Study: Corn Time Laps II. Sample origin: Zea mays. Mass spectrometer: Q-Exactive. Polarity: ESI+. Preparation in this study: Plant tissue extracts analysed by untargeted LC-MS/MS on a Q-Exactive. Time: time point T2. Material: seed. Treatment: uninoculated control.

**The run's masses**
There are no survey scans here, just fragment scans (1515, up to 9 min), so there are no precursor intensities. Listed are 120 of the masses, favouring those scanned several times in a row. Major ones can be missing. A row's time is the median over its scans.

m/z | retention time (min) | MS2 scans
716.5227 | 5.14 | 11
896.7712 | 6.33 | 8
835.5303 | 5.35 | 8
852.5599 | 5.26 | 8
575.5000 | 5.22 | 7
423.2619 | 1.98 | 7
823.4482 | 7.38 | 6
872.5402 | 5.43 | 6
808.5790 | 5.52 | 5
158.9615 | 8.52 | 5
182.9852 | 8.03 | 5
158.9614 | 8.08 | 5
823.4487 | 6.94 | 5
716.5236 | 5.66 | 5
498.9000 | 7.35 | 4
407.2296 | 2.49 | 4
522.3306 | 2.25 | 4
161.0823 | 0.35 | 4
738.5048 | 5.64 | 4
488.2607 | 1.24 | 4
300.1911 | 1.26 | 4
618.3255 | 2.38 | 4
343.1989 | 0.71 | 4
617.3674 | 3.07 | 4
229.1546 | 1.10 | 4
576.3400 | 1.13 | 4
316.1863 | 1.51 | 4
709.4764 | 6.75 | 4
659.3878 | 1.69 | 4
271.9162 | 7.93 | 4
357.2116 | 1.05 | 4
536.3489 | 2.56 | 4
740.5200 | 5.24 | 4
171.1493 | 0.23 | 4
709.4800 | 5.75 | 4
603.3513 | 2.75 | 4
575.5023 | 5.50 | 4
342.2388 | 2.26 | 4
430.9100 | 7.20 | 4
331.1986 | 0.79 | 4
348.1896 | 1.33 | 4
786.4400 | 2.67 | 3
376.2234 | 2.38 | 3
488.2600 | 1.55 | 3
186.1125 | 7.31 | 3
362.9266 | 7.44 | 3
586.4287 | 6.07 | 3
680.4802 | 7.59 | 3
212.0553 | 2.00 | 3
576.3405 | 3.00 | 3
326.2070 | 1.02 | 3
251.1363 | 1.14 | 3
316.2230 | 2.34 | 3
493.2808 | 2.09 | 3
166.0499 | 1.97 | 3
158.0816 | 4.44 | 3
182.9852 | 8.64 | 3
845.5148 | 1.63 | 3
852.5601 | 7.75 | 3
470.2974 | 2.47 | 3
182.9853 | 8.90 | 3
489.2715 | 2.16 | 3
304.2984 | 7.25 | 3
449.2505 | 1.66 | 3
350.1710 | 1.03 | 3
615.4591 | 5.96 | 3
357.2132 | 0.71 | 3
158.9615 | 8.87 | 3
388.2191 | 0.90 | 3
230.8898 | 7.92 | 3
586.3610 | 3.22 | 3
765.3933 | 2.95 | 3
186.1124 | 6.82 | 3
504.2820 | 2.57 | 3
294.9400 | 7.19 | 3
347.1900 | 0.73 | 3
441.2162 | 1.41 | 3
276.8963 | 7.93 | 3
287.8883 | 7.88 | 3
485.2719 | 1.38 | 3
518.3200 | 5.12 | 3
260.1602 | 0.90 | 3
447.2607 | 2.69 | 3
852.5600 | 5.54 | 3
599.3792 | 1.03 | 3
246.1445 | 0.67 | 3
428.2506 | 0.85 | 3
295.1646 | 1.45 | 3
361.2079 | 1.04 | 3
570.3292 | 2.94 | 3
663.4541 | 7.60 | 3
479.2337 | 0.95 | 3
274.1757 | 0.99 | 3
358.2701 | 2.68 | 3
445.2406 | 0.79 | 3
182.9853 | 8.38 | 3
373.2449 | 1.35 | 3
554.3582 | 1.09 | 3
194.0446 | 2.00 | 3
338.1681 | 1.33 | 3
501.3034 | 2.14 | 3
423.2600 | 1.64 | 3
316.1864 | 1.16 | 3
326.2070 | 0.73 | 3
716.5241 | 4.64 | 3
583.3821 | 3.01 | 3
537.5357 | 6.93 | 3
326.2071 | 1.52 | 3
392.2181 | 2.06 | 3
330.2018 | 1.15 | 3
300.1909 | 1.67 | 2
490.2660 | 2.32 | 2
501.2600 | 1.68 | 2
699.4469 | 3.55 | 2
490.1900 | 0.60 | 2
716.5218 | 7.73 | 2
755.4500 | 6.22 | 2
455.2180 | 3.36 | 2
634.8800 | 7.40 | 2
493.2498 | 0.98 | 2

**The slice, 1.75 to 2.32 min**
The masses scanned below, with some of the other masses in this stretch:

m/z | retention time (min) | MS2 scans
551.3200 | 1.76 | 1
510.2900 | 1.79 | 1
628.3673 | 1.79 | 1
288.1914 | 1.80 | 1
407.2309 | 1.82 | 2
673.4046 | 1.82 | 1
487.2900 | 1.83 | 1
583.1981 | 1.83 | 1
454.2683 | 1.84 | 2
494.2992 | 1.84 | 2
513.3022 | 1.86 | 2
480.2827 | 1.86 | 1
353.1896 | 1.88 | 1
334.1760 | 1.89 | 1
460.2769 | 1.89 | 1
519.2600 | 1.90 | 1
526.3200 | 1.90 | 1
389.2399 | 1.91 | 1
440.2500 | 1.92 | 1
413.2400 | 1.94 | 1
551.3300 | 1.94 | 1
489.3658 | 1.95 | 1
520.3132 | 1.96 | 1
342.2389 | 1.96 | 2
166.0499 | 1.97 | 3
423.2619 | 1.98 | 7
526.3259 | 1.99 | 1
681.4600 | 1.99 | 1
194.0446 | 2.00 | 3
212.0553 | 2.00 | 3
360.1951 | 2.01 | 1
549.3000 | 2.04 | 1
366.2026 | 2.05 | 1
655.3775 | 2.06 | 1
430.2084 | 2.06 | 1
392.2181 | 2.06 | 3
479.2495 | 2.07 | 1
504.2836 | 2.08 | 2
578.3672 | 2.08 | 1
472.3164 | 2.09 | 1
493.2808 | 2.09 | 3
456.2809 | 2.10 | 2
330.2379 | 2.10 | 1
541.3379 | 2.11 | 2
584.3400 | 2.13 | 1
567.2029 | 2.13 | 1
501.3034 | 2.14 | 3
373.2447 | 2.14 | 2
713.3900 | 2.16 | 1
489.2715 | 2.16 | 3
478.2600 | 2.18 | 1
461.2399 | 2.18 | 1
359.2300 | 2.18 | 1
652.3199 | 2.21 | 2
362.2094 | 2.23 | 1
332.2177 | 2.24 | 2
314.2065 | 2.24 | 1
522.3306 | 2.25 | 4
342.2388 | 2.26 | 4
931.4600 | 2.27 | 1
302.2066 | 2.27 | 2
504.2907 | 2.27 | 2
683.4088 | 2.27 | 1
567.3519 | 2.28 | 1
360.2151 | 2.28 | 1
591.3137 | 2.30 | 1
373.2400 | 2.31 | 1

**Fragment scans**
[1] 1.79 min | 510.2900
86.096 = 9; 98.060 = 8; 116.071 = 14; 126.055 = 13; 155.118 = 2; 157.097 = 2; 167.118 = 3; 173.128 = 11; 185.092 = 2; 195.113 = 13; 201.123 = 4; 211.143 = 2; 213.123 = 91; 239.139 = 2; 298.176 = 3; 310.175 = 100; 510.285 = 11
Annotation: Small ions: 173.128 C8H17N2O2+, 126.055 C6H8NO2+, 116.071 C5H10NO2+, 98.060 C5H8NO+, 86.096 C5H12N+. Formula: undetermined. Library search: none.

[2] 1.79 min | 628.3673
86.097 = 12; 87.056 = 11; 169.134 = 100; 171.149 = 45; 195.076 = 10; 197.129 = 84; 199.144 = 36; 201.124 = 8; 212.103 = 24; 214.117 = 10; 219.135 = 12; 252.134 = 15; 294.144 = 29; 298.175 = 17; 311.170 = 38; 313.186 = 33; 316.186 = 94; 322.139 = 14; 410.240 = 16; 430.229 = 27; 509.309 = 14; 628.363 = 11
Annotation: C28H50N7O9+; most likely C28H49N7O9 as [M+H]+. No structure assigned. (p = 0.93). Class: Polypeptides.
Annotated peaks: m/z 628.363 precursor; m/z 509.309 C24H41N6O6+; m/z 430.229 C18H32N5O7+; m/z 322.139 C15H20N3O5+; m/z 316.186 C14H26N3O5+; m/z 294.144 C14H20N3O4+; m/z 252.134 C12H18N3O3+; m/z 212.103 C9H14N3O3+; m/z 201.124 C9H17N2O3+; m/z 199.144 C10H19N2O2+; m/z 197.129 C10H17N2O2+; m/z 195.076 C9H11N2O3+; m/z 171.149 C9H19N2O+; m/z 169.134 C9H17N2O+; m/z 87.056 C3H7N2O+; m/z 86.097 C5H12N+

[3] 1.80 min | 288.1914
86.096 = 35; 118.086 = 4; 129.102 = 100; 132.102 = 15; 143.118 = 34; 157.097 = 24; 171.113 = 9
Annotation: C13H26N3O4+; most likely C13H25N3O4 as [M+H]+. No structure assigned. (p = 0.97).
Possible structures for C13H25N3O4 [M+H]+ (probability): Gly-Val-Leu, CC(C)CC(NC(=O)C(NC(=O)CN)C(C)C)C(=O)O, p=0.10; Gly-Leu-Val, CC(C)CC(NC(=O)CN)C(=O)NC(C(=O)O)C(C)C, p=0.08; Leu-Gly-Val, CC(C)CC(N)C(=O)NCC(=O)NC(C(=O)O)C(C)C, p=0.07; Gly-Ile-Val, CCC(C)C(NC(=O)CN)C(=O)NC(C(=O)O)C(C)C, p=0.06; Gly-Val-Ile, CCC(C)C(NC(=O)C(NC(=O)CN)C(C)C)C(=O)O, p=0.05; not listed, p=0.64
Annotated peaks: m/z 171.113 C8H15N2O2+; m/z 157.097 C7H13N2O2+; m/z 143.118 C7H15N2O+; m/z 132.102 C6H14NO2+; m/z 129.102 C6H13N2O+; m/z 86.096 C5H12N+

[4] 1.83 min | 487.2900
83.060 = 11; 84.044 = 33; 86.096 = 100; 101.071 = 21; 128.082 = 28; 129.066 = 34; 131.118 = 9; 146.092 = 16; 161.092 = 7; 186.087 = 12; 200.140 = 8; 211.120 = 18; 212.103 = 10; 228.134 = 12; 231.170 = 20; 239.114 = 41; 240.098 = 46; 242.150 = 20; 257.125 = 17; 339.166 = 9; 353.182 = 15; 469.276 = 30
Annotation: C21H39N6O7+; most likely C21H38N6O7 as [M+H]+. No structure assigned. (p = 0.86). Class: Polypeptides.
Possible structures for C21H38N6O7 [M+H]+ (probability): CC(C)CC(NC(=O)C(CCC(N)=O)NC(=O)C(N)CCC(N)=O)C(=O)NC(C(=O)O)C(C)C (in silico), p=0.12; not listed, p=0.88
Annotated peaks: m/z 469.276 C21H37N6O6+; m/z 353.182 C16H25N4O5+; m/z 339.166 C15H23N4O5+; m/z 257.125 C10H17N4O4+; m/z 242.150 C11H20N3O3+; m/z 240.098 C10H14N3O4+; m/z 239.114 C10H15N4O3+; m/z 231.170 C11H23N2O3+; m/z 228.134 C10H18N3O3+; m/z 212.103 C9H14N3O3+; m/z 211.120 C9H15N4O2+; m/z 200.140 C9H18N3O2+; m/z 186.087 C7H12N3O3+; m/z 161.092 C6H13N2O3+; m/z 146.092 C5H12N3O2+; m/z 131.118 C6H15N2O+; m/z 129.066 C5H9N2O2+; m/z 128.082 C5H10N3O+; m/z 101.071 C4H9N2O+; m/z 86.096 C5H12N+; m/z 84.044 C4H6NO+; m/z 83.060 C4H7N2+

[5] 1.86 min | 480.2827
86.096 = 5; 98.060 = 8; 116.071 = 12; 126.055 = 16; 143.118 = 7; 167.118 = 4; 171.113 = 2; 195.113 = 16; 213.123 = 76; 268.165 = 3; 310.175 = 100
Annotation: C23H38N5O6+; most likely C23H37N5O6 as [M+H]+. No structure assigned. (p = 1.00).
Possible structures for C23H37N5O6 [M+H]+ (probability): CCC(C)C(NC(=O)CN)C(=O)N1CCCC1C(=O)N1CCCC1C(=O)N1CCCC1C(=O)O (in silico), p=0.11; CC(C)CC(NC(=O)CN)C(=O)N1CCCC1C(=O)N1CCCC1C(=O)N1CCCC1C(=O)O (in silico), p=0.03; not listed, p=0.86
Annotated peaks: m/z 310.175 C15H24N3O4+; m/z 213.123 C10H17N2O3+; m/z 195.113 C10H15N2O2+; m/z 167.118 C9H15N2O+; m/z 143.118 C7H15N2O+; m/z 126.055 C6H8NO2+; m/z 116.071 C5H10NO2+; m/z 98.060 C5H8NO+; m/z 86.096 C5H12N+

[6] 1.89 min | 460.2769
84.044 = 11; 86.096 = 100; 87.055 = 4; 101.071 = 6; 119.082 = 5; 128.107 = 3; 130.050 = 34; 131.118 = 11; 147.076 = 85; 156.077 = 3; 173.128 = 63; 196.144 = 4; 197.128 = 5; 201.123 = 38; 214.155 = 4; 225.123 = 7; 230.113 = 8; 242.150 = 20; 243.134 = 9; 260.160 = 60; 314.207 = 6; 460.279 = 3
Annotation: C20H38N5O7+; most likely C20H37N5O7 as [M+H]+. No structure assigned. (p = 0.98).
Annotated peaks: m/z 460.279 precursor; m/z 314.207 C15H28N3O4+; m/z 260.160 C11H22N3O4+; m/z 243.134 C11H19N2O4+; m/z 242.150 C11H20N3O3+; m/z 230.113 C9H16N3O4+; m/z 225.123 C11H17N2O3+; m/z 201.123 C9H17N2O3+; m/z 197.128 C10H17N2O2+; m/z 196.144 C10H18N3O+; m/z 173.128 C8H17N2O2+; m/z 147.076 C5H11N2O3+; m/z 131.118 C6H15N2O+; m/z 130.050 C5H8NO3+; m/z 119.082 C4H11N2O2+; m/z 101.071 C4H9N2O+; m/z 87.055 C3H7N2O+; m/z 86.096 C5H12N+; m/z 84.044 C4H6NO+

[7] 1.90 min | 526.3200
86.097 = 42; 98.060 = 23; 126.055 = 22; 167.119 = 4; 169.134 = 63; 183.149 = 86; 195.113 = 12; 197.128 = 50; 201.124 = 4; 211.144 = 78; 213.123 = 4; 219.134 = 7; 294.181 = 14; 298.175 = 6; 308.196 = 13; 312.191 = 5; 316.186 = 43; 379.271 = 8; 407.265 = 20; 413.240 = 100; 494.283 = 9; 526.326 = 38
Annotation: C25H44N5O7+; most likely C25H43N5O7 as [M+H]+. No structure assigned. (p = 0.99).
Annotated peaks: m/z 526.326 precursor; m/z 413.240 C19H33N4O6+; m/z 407.265 C21H35N4O4+; m/z 316.186 C14H26N3O5+; m/z 312.191 C15H26N3O4+; m/z 308.196 C16H26N3O3+; m/z 298.175 C14H24N3O4+; m/z 294.181 C15H24N3O3+; m/z 219.134 C9H19N2O4+; m/z 213.123 C10H17N2O3+; m/z 211.144 C11H19N2O2+; m/z 197.128 C10H17N2O2+; m/z 195.113 C10H15N2O2+; m/z 183.149 C10H19N2O+; m/z 169.134 C9H17N2O+; m/z 126.055 C6H8NO2+; m/z 98.060 C5H8NO+; m/z 86.097 C5H12N+

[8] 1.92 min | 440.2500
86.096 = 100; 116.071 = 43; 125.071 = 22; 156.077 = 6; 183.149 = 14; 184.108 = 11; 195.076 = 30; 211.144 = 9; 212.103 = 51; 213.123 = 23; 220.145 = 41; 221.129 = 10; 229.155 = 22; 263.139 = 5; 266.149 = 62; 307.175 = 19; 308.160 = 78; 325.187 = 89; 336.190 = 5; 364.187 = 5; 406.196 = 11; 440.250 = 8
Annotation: C20H34N5O6+; most likely C20H33N5O6 as [M+H]+. No structure assigned. (p = 1.00).
Possible structures for C20H33N5O6 [M+H]+ (probability): CC(C)CC(NC(=O)C1CCCN1C(=O)C(N)CC(N)=O)C(=O)N1CCCC1C(=O)O (in silico), p=0.07; CCC(C)C(NC(=O)C1CCCN1C(=O)C(N)CC(N)=O)C(=O)N1CCCC1C(=O)O (in silico), p=0.04; not listed, p=0.89
Annotated peaks: m/z 440.250 precursor; m/z 364.187 C18H26N3O5+; m/z 336.190 C17H26N3O4+; m/z 325.187 C15H25N4O4+; m/z 308.160 C15H22N3O4+; m/z 307.175 C15H23N4O3+; m/z 266.149 C13H20N3O3+; m/z 263.139 C14H19N2O3+; m/z 229.155 C11H21N2O3+; m/z 221.129 C12H17N2O2+; m/z 220.145 C12H18N3O+; m/z 213.123 C10H17N2O3+; m/z 212.103 C9H14N3O3+; m/z 211.144 C11H19N2O2+; m/z 195.076 C9H11N2O3+; m/z 184.108 C8H14N3O2+; m/z 183.149 C10H19N2O+; m/z 156.077 C6H10N3O2+; m/z 125.071 C6H9N2O+; m/z 116.071 C5H10NO2+; m/z 86.096 C5H12N+

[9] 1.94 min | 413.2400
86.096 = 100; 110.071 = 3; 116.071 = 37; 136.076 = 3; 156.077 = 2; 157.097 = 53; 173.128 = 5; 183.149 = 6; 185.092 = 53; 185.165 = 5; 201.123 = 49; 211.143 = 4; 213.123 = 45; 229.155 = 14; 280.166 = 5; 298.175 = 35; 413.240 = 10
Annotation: C19H33N4O6+; most likely C19H32N4O6 as [M+H]+. No structure assigned. (p = 1.00).
Possible structures for C19H32N4O6 [M+H]+ (probability): CCC(C)C(NC(=O)C1CCCN1C(=O)C(N)CO)C(=O)N1CCCC1C(=O)O (in silico), p=0.05; CC(C)CC(NC(=O)C1CCCN1C(=O)C(N)CO)C(=O)N1CCCC1C(=O)O (in silico), p=0.04; CC(C)CC(NC(=O)C(CO)NC(=O)C1CCCN1)C(=O)N1CCCC1C(=O)O (in silico), p=0.03; not listed, p=0.88
Annotated peaks: m/z 413.240 precursor; m/z 298.175 C14H24N3O4+; m/z 280.166 C14H22N3O3+; m/z 229.155 C11H21N2O3+; m/z 213.123 C10H17N2O3+; m/z 211.143 C11H19N2O2+; m/z 201.123 C9H17N2O3+; m/z 185.165 C10H21N2O+; m/z 185.092 C8H13N2O3+; m/z 183.149 C10H19N2O+; m/z 173.128 C8H17N2O2+; m/z 157.097 C7H13N2O2+; m/z 116.071 C5H10NO2+; m/z 86.096 C5H12N+

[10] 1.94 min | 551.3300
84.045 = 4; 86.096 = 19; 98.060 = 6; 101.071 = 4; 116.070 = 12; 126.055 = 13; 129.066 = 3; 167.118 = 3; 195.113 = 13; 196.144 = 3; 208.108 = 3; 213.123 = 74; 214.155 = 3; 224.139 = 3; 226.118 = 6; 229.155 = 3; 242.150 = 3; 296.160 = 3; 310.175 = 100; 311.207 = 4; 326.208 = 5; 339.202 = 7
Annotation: Small ions: 126.055 C6H8NO2+, 116.070 C5H10NO2+, 86.096 C5H12N+. Possible markers: 86.096 (leucine or isoleucine immonium). Formula: undetermined. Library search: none.

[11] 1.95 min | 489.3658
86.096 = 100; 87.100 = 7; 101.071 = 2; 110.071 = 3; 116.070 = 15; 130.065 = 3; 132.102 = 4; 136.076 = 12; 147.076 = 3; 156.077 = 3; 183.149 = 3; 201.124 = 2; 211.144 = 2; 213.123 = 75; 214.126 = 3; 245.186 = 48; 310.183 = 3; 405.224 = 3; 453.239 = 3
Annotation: Composition C24H49N4O6+; not identified further. (p = 1.00). Class: Carboxylic acids and derivatives.
Possible structures for C12H24N2O3 [2M+H]+ (probability): Leucylleucine, CC(C)CC(N)C(=O)NC(CC(C)C)C(=O)O, p=0.28; H-Ile-Leu-OH, CCC(C)C(N)C(=O)NC(CC(C)C)C(=O)O, p=0.17; Isoleucylisoleucine, CCC(C)C(N)C(=O)NC(C(=O)O)C(C)CC, p=0.10; H-Leu-Ile-OH, CCC(C)C(NC(=O)C(N)CC(C)C)C(=O)O, p=0.06; not listed, p=0.39
Annotated peaks: m/z 245.186 C12H25N2O3+; m/z 213.123 C10H17N2O3+; m/z 136.076 C8H10NO+; m/z 116.070 C5H10NO2+; m/z 86.096 C5H12N+

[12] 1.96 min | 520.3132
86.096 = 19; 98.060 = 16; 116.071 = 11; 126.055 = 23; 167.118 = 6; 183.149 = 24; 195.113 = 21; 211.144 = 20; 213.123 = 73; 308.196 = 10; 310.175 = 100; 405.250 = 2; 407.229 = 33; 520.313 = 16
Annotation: C26H42N5O6+; most likely C26H41N5O6 as [M+H]+. No structure assigned. (p = 1.00). Class: Polypeptides.
Possible structures for C26H41N5O6 [M+H]+ (probability): CCC(C)C(N)C(=O)N1CCCC1C(=O)N1CCCC1C(=O)N1CCCC1C(=O)N1CCCC1C(=O)O (in silico), p=0.12; CC(C)CC(N)C(=O)N1CCCC1C(=O)N1CCCC1C(=O)N1CCCC1C(=O)N1CCCC1C(=O)O (in silico), p=0.08; not listed, p=0.80
Annotated peaks: m/z 520.313 precursor; m/z 407.229 C20H31N4O5+; m/z 310.175 C15H24N3O4+; m/z 308.196 C16H26N3O3+; m/z 213.123 C10H17N2O3+; m/z 211.144 C11H19N2O2+; m/z 195.113 C10H15N2O2+; m/z 183.149 C10H19N2O+; m/z 167.118 C9H15N2O+; m/z 126.055 C6H8NO2+; m/z 116.071 C5H10NO2+; m/z 98.060 C5H8NO+; m/z 86.096 C5H12N+

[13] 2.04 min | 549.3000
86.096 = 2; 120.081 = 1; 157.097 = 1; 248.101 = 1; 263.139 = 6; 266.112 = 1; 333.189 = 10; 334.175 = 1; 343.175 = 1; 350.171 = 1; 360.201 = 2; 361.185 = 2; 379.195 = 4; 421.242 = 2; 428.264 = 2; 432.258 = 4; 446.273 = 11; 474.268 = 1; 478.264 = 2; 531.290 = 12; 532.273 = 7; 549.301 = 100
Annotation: C24H42N6NaO7+; most likely C24H42N6O7 as [M+Na]+. No structure assigned. (p = 0.99). Class: Polypeptides.
Annotated peaks: m/z 549.301 precursor; m/z 532.273 C24H39N5NaO7+; m/z 531.290 C24H40N6NaO6+; m/z 474.268 C22H37N5NaO5+; m/z 446.273 C21H37N5NaO4+; m/z 432.258 C20H35N5NaO4+; m/z 350.171 C17H24N3O5+; m/z 266.112 C10H17N3NaO4+; m/z 263.139 C14H19N2O3+; m/z 248.101 C10H15N3NaO3+; m/z 157.097 C7H13N2O2+; m/z 120.081 C8H10N+; m/z 86.096 C5H12N+

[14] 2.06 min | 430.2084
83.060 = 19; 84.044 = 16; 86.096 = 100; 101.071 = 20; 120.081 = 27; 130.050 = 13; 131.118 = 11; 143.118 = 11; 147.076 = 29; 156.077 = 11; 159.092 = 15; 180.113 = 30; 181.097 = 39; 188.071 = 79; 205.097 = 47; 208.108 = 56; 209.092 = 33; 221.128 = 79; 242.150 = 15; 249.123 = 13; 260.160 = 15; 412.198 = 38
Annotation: C21H28N5O5+; most likely C21H27N5O5 as [M+H]+. No structure assigned. (p = 1.00). Class: Carboxylic acids and derivatives.
Possible structures for C21H27N5O5 [M+H]+ (probability): NC(=O)CCC(N)C(=O)N1CCCC1C(=O)NC(Cc1c[nH]c2ccccc12)C(=O)O, p=0.49; not listed, p=0.51
Annotated peaks: m/z 412.198 C21H26N5O4+; m/z 260.160 C11H22N3O4+; m/z 249.123 C13H17N2O3+; m/z 242.150 C11H20N3O3+; m/z 221.128 C12H17N2O2+; m/z 209.092 C10H13N2O3+; m/z 208.108 C10H14N3O2+; m/z 205.097 C11H13N2O2+; m/z 188.071 C11H10NO2+; m/z 181.097 C9H13N2O2+; m/z 180.113 C9H14N3O+; m/z 159.092 C10H11N2+; m/z 156.077 C6H10N3O2+; m/z 147.076 C5H11N2O3+; m/z 143.118 C7H15N2O+; m/z 131.118 C6H15N2O+; m/z 130.050 C5H8NO3+; m/z 120.081 C8H10N+; m/z 101.071 C4H9N2O+; m/z 86.096 C5H12N+; m/z 84.044 C4H6NO+; m/z 83.060 C4H7N2+

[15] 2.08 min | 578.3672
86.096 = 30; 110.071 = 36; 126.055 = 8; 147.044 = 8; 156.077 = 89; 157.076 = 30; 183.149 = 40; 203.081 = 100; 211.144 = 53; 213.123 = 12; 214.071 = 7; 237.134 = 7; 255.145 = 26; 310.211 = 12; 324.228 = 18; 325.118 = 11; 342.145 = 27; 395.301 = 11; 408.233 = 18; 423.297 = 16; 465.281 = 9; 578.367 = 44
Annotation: Small ions: 157.076 C10H9N2+, 156.077 C6H10N3O2+, 110.071 C5H8N3+, 86.096 C5H12N+. Possible markers: 110.071 (histidine immonium), 86.096 (leucine or isoleucine immonium). Formula: undetermined. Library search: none.

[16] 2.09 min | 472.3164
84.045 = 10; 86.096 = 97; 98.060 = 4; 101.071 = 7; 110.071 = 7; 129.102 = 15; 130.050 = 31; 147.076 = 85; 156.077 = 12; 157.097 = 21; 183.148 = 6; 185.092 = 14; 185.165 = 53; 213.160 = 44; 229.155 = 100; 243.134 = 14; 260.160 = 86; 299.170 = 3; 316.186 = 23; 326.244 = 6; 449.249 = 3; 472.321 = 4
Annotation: Ranked ion formulas (unconfirmed): C27H42N3O4+ 0.51. The first would be C27H41N3O4 as [M+H]+. Assuming C27H42N3O4+: fragment formulas: 326.244 C17H32N3O3+, 260.160 C11H22N3O4+, 243.134 C11H19N2O4+, 229.155 C11H21N2O3+, 213.160 C11H21N2O2+, 185.165 C10H21N2O+, 185.092 C8H13N2O3+, 183.148 C10H19N2O+, 157.097 C7H13N2O2+, 156.077 C6H10N3O2+, 147.076 C5H11N2O3+, 130.050 C5H8NO3+, 129.102 C6H13N2O+, 110.071 C5H8N3+, 101.071 C4H9N2O+, 86.096 C5H12N+, 84.045 C4H6NO+. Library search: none.

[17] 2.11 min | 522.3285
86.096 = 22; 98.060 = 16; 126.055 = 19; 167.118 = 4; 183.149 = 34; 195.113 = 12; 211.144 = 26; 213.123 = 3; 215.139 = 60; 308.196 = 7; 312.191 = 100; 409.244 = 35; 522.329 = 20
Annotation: C26H44N5O6+; most likely C26H43N5O6 as [M+H]+. No structure assigned. (p = 1.00). Class: Polypeptides.
Possible structures for C26H43N5O6 [M+H]+ (probability): CCC(C)C(N)C(=O)N1CCCC1C(=O)N1CCCC1C(=O)N1CCCC1C(=O)NC(C(=O)O)C(C)C (in silico), p=0.08; CC(C)CC(N)C(=O)N1CCCC1C(=O)N1CCCC1C(=O)N1CCCC1C(=O)NC(C(=O)O)C(C)C (in silico), p=0.08; not listed, p=0.84
Annotated peaks: m/z 522.329 precursor; m/z 409.244 C20H33N4O5+; m/z 312.191 C15H26N3O4+; m/z 308.196 C16H26N3O3+; m/z 215.139 C10H19N2O3+; m/z 211.144 C11H19N2O2+; m/z 195.113 C10H15N2O2+; m/z 183.149 C10H19N2O+; m/z 126.055 C6H8NO2+; m/z 98.060 C5H8NO+; m/z 86.096 C5H12N+

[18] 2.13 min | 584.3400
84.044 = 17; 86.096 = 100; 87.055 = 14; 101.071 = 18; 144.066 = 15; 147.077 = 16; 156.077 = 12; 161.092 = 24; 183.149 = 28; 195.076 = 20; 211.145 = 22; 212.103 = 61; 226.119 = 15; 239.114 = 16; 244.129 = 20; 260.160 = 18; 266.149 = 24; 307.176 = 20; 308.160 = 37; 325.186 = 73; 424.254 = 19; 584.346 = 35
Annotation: C26H46N7O8+; most likely C26H45N7O8 as [M+H]+. No structure assigned. (p = 0.99).
Annotated peaks: m/z 584.346 precursor; m/z 424.254 C20H34N5O5+; m/z 308.160 C15H22N3O4+; m/z 266.149 C13H20N3O3+; m/z 260.160 C11H22N3O4+; m/z 244.129 C10H18N3O4+; m/z 239.114 C10H15N4O3+; m/z 226.119 C10H16N3O3+; m/z 212.103 C9H14N3O3+; m/z 211.145 C11H19N2O2+; m/z 195.076 C9H11N2O3+; m/z 183.149 C10H19N2O+; m/z 161.092 C6H13N2O3+; m/z 156.077 C6H10N3O2+; m/z 147.077 C5H11N2O3+; m/z 144.066 C6H10NO3+; m/z 101.071 C4H9N2O+; m/z 87.055 C3H7N2O+; m/z 86.096 C5H12N+; m/z 84.044 C4H6NO+

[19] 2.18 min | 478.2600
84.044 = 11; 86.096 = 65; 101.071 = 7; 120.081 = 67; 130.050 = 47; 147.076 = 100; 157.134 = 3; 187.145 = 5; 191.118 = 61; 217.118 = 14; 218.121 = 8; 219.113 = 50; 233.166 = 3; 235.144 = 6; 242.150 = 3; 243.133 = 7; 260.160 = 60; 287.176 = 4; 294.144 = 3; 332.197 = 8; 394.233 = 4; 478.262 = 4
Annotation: Small ions: 147.076 C5H11N2O3+, 130.050 C5H8NO3+, 120.081 C8H10N+, 101.071 C4H9N2O+, 86.096 C5H12N+, 84.044 C4H6NO+. Possible markers: 120.081 (phenylalanine immonium), 86.096 (leucine or isoleucine immonium). Formula: undetermined. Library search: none.

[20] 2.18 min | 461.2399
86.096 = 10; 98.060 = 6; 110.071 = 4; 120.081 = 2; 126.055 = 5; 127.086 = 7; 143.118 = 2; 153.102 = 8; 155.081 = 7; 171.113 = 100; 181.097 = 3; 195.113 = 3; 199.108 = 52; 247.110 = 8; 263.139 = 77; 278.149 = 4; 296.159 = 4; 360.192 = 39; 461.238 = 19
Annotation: C23H33N4O6+; most likely C23H32N4O6 as [M+H]+. No structure assigned. (p = 1.00). Class: Polypeptides.
Possible structures for C23H32N4O6 [M+H]+ (probability): CC(O)C(N)C(=O)N1CCCC1C(=O)N1CCCC1C(=O)NC(Cc1ccccc1)C(=O)O (in silico), p=0.16; not listed, p=0.84
Annotated peaks: m/z 461.238 precursor; m/z 360.192 C19H26N3O4+; m/z 263.139 C14H19N2O3+; m/z 199.108 C9H15N2O3+; m/z 171.113 C8H15N2O2+; m/z 155.081 C7H11N2O2+; m/z 153.102 C8H13N2O+; m/z 127.086 C6H11N2O+; m/z 126.055 C6H8NO2+; m/z 98.060 C5H8NO+; m/z 86.096 C5H12N+

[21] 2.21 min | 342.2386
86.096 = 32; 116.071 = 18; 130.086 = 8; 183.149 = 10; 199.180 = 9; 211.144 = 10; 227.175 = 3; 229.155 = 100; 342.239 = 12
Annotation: Composition C17H32N3O4+; not identified further. (p = 1.00). Class: Carboxylic acids and derivatives.
Annotated peaks: m/z 342.239 precursor; m/z 229.155 C11H21N2O3+; m/z 211.144 C11H19N2O2+; m/z 199.180 C11H23N2O+; m/z 183.149 C10H19N2O+; m/z 130.086 C6H12NO2+; m/z 116.071 C5H10NO2+; m/z 86.096 C5H12N+

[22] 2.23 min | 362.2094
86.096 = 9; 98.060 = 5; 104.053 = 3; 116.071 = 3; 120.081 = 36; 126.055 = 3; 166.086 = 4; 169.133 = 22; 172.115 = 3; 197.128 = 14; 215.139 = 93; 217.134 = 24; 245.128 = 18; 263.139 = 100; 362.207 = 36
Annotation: C19H28N3O4+; most likely C19H27N3O4 as [M+H]+. No structure assigned. (p = 0.98).
Possible structures for C19H27N3O4 [M+H]+ (probability): Val-Pro-Phe, CC(C)C(N)C(=O)N1CCCC1C(=O)NC(Cc1ccccc1)C(=O)O, p=0.49; Val-Phe-Pro, CC(C)C(N)C(=O)NC(Cc1ccccc1)C(=O)N1CCCC1C(=O)O, p=0.04; Phe-Pro-Val, CC(C)C(NC(=O)C1CCCN1C(=O)C(N)Cc1ccccc1)C(=O)O, p=0.04; not listed, p=0.43
Annotated peaks: m/z 362.207 precursor; m/z 263.139 C14H19N2O3+; m/z 245.128 C14H17N2O2+; m/z 217.134 C13H17N2O+; m/z 215.139 C10H19N2O3+; m/z 197.128 C10H17N2O2+; m/z 169.133 C9H17N2O+; m/z 120.081 C8H10N+; m/z 98.060 C5H8NO+; m/z 86.096 C5H12N+

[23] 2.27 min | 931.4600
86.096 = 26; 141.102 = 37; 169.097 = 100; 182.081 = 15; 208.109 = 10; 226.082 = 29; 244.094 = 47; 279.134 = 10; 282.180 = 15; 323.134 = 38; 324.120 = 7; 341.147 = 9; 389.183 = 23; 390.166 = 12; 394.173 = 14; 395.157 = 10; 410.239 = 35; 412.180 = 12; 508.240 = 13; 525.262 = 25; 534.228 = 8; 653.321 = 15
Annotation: Small ions: 86.096 C5H12N+. Possible markers: 86.096 (leucine or isoleucine immonium). Formula: undetermined. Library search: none.

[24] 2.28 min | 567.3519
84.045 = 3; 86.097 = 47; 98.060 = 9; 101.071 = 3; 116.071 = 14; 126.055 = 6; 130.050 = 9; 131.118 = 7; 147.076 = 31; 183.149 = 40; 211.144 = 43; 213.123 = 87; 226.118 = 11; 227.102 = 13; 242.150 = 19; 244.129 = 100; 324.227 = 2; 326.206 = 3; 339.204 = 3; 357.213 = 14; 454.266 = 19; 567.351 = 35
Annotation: Small ions: 147.076 C5H11N2O3+, 131.118 C6H15N2O+, 130.050 C5H8NO3+, 126.055 C6H8NO2+, 116.071 C5H10NO2+, 98.060 C5H8NO+, 86.097 C5H12N+. Possible markers: 86.097 (leucine or isoleucine immonium). Formula: undetermined. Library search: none.

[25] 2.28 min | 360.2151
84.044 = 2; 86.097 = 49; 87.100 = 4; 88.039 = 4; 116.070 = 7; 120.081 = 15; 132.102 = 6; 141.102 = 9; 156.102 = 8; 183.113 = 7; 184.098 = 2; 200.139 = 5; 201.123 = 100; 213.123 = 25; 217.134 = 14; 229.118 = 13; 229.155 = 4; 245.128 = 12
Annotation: Composition C16H30N3O6+; not identified further. May be an in-source fragment. (p = 1.00).
Annotated peaks: m/z 245.128 C14H17N2O2+; m/z 229.118 C10H17N2O4+; m/z 217.134 C13H17N2O+; m/z 213.123 C10H17N2O3+; m/z 201.123 C9H17N2O3+; m/z 200.139 C9H18N3O2+; m/z 183.113 C9H15N2O2+; m/z 156.102 C8H14NO2+; m/z 141.102 C7H13N2O+; m/z 132.102 C6H14NO2+; m/z 120.081 C8H10N+; m/z 116.070 C5H10NO2+; m/z 88.039 C3H6NO2+; m/z 86.097 C5H12N+

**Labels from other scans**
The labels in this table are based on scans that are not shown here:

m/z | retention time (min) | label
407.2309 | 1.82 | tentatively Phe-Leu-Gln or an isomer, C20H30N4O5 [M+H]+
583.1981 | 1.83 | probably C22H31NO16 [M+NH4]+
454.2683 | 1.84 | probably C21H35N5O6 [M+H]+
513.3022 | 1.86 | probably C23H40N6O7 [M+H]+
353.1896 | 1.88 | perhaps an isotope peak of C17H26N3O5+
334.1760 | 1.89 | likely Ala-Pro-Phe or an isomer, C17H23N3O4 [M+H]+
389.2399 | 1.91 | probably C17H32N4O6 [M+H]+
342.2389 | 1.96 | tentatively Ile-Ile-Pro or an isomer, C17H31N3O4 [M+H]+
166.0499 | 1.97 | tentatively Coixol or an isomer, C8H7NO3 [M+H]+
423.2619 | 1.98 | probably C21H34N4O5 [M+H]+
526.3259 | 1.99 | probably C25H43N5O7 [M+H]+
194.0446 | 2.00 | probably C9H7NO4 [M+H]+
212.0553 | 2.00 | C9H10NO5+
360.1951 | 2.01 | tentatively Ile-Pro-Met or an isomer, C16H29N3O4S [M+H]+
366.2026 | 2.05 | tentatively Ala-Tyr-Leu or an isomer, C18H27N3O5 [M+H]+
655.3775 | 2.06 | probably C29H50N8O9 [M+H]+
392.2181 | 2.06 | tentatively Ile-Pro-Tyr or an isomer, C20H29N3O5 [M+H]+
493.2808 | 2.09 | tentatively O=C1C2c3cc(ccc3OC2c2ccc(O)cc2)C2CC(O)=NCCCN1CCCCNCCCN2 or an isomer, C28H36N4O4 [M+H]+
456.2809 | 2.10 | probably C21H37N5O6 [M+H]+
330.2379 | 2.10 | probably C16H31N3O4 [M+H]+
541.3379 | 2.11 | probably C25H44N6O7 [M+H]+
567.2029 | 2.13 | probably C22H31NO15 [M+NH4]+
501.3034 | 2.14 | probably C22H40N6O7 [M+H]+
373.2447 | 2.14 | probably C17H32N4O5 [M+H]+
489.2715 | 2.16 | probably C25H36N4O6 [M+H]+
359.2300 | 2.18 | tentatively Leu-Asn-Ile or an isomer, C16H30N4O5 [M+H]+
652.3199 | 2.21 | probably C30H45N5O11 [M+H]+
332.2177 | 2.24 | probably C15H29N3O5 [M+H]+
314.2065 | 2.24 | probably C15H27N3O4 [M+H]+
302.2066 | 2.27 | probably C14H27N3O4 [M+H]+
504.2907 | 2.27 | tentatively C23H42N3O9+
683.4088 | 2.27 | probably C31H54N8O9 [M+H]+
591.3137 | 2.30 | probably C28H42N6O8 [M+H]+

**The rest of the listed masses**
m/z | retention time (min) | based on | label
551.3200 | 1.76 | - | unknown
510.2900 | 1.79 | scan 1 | unknown
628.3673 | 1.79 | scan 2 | probably C28H49N7O9 [M+H]+
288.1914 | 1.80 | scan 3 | probably C13H25N3O4 [M+H]+
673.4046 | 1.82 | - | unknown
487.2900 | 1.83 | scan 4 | probably C21H38N6O7 [M+H]+
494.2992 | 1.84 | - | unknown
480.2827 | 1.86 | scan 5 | probably C23H37N5O6 [M+H]+
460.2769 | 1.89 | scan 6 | probably C20H37N5O7 [M+H]+
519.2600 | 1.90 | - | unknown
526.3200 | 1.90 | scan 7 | probably C25H43N5O7 [M+H]+
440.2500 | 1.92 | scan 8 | probably C20H33N5O6 [M+H]+
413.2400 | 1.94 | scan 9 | probably C19H32N4O6 [M+H]+
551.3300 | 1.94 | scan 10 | unknown
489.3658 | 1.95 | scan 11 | C24H49N4O6+
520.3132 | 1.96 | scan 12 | probably C26H41N5O6 [M+H]+
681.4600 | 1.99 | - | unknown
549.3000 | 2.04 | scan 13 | probably C24H42N6O7 [M+Na]+
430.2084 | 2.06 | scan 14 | probably C21H27N5O5 [M+H]+
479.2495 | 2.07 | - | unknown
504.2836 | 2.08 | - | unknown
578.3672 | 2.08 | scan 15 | unknown
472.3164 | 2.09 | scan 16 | unknown
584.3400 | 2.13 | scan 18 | probably C26H45N7O8 [M+H]+
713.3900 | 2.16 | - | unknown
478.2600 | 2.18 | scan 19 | unknown
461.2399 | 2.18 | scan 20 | probably C23H32N4O6 [M+H]+
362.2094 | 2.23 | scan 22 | probably C19H27N3O4 [M+H]+
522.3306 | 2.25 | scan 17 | probably C26H43N5O6 [M+H]+
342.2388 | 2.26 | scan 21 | C17H32N3O4+
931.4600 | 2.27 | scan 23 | unknown
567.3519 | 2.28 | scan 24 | unknown
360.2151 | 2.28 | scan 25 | C16H30N3O6+
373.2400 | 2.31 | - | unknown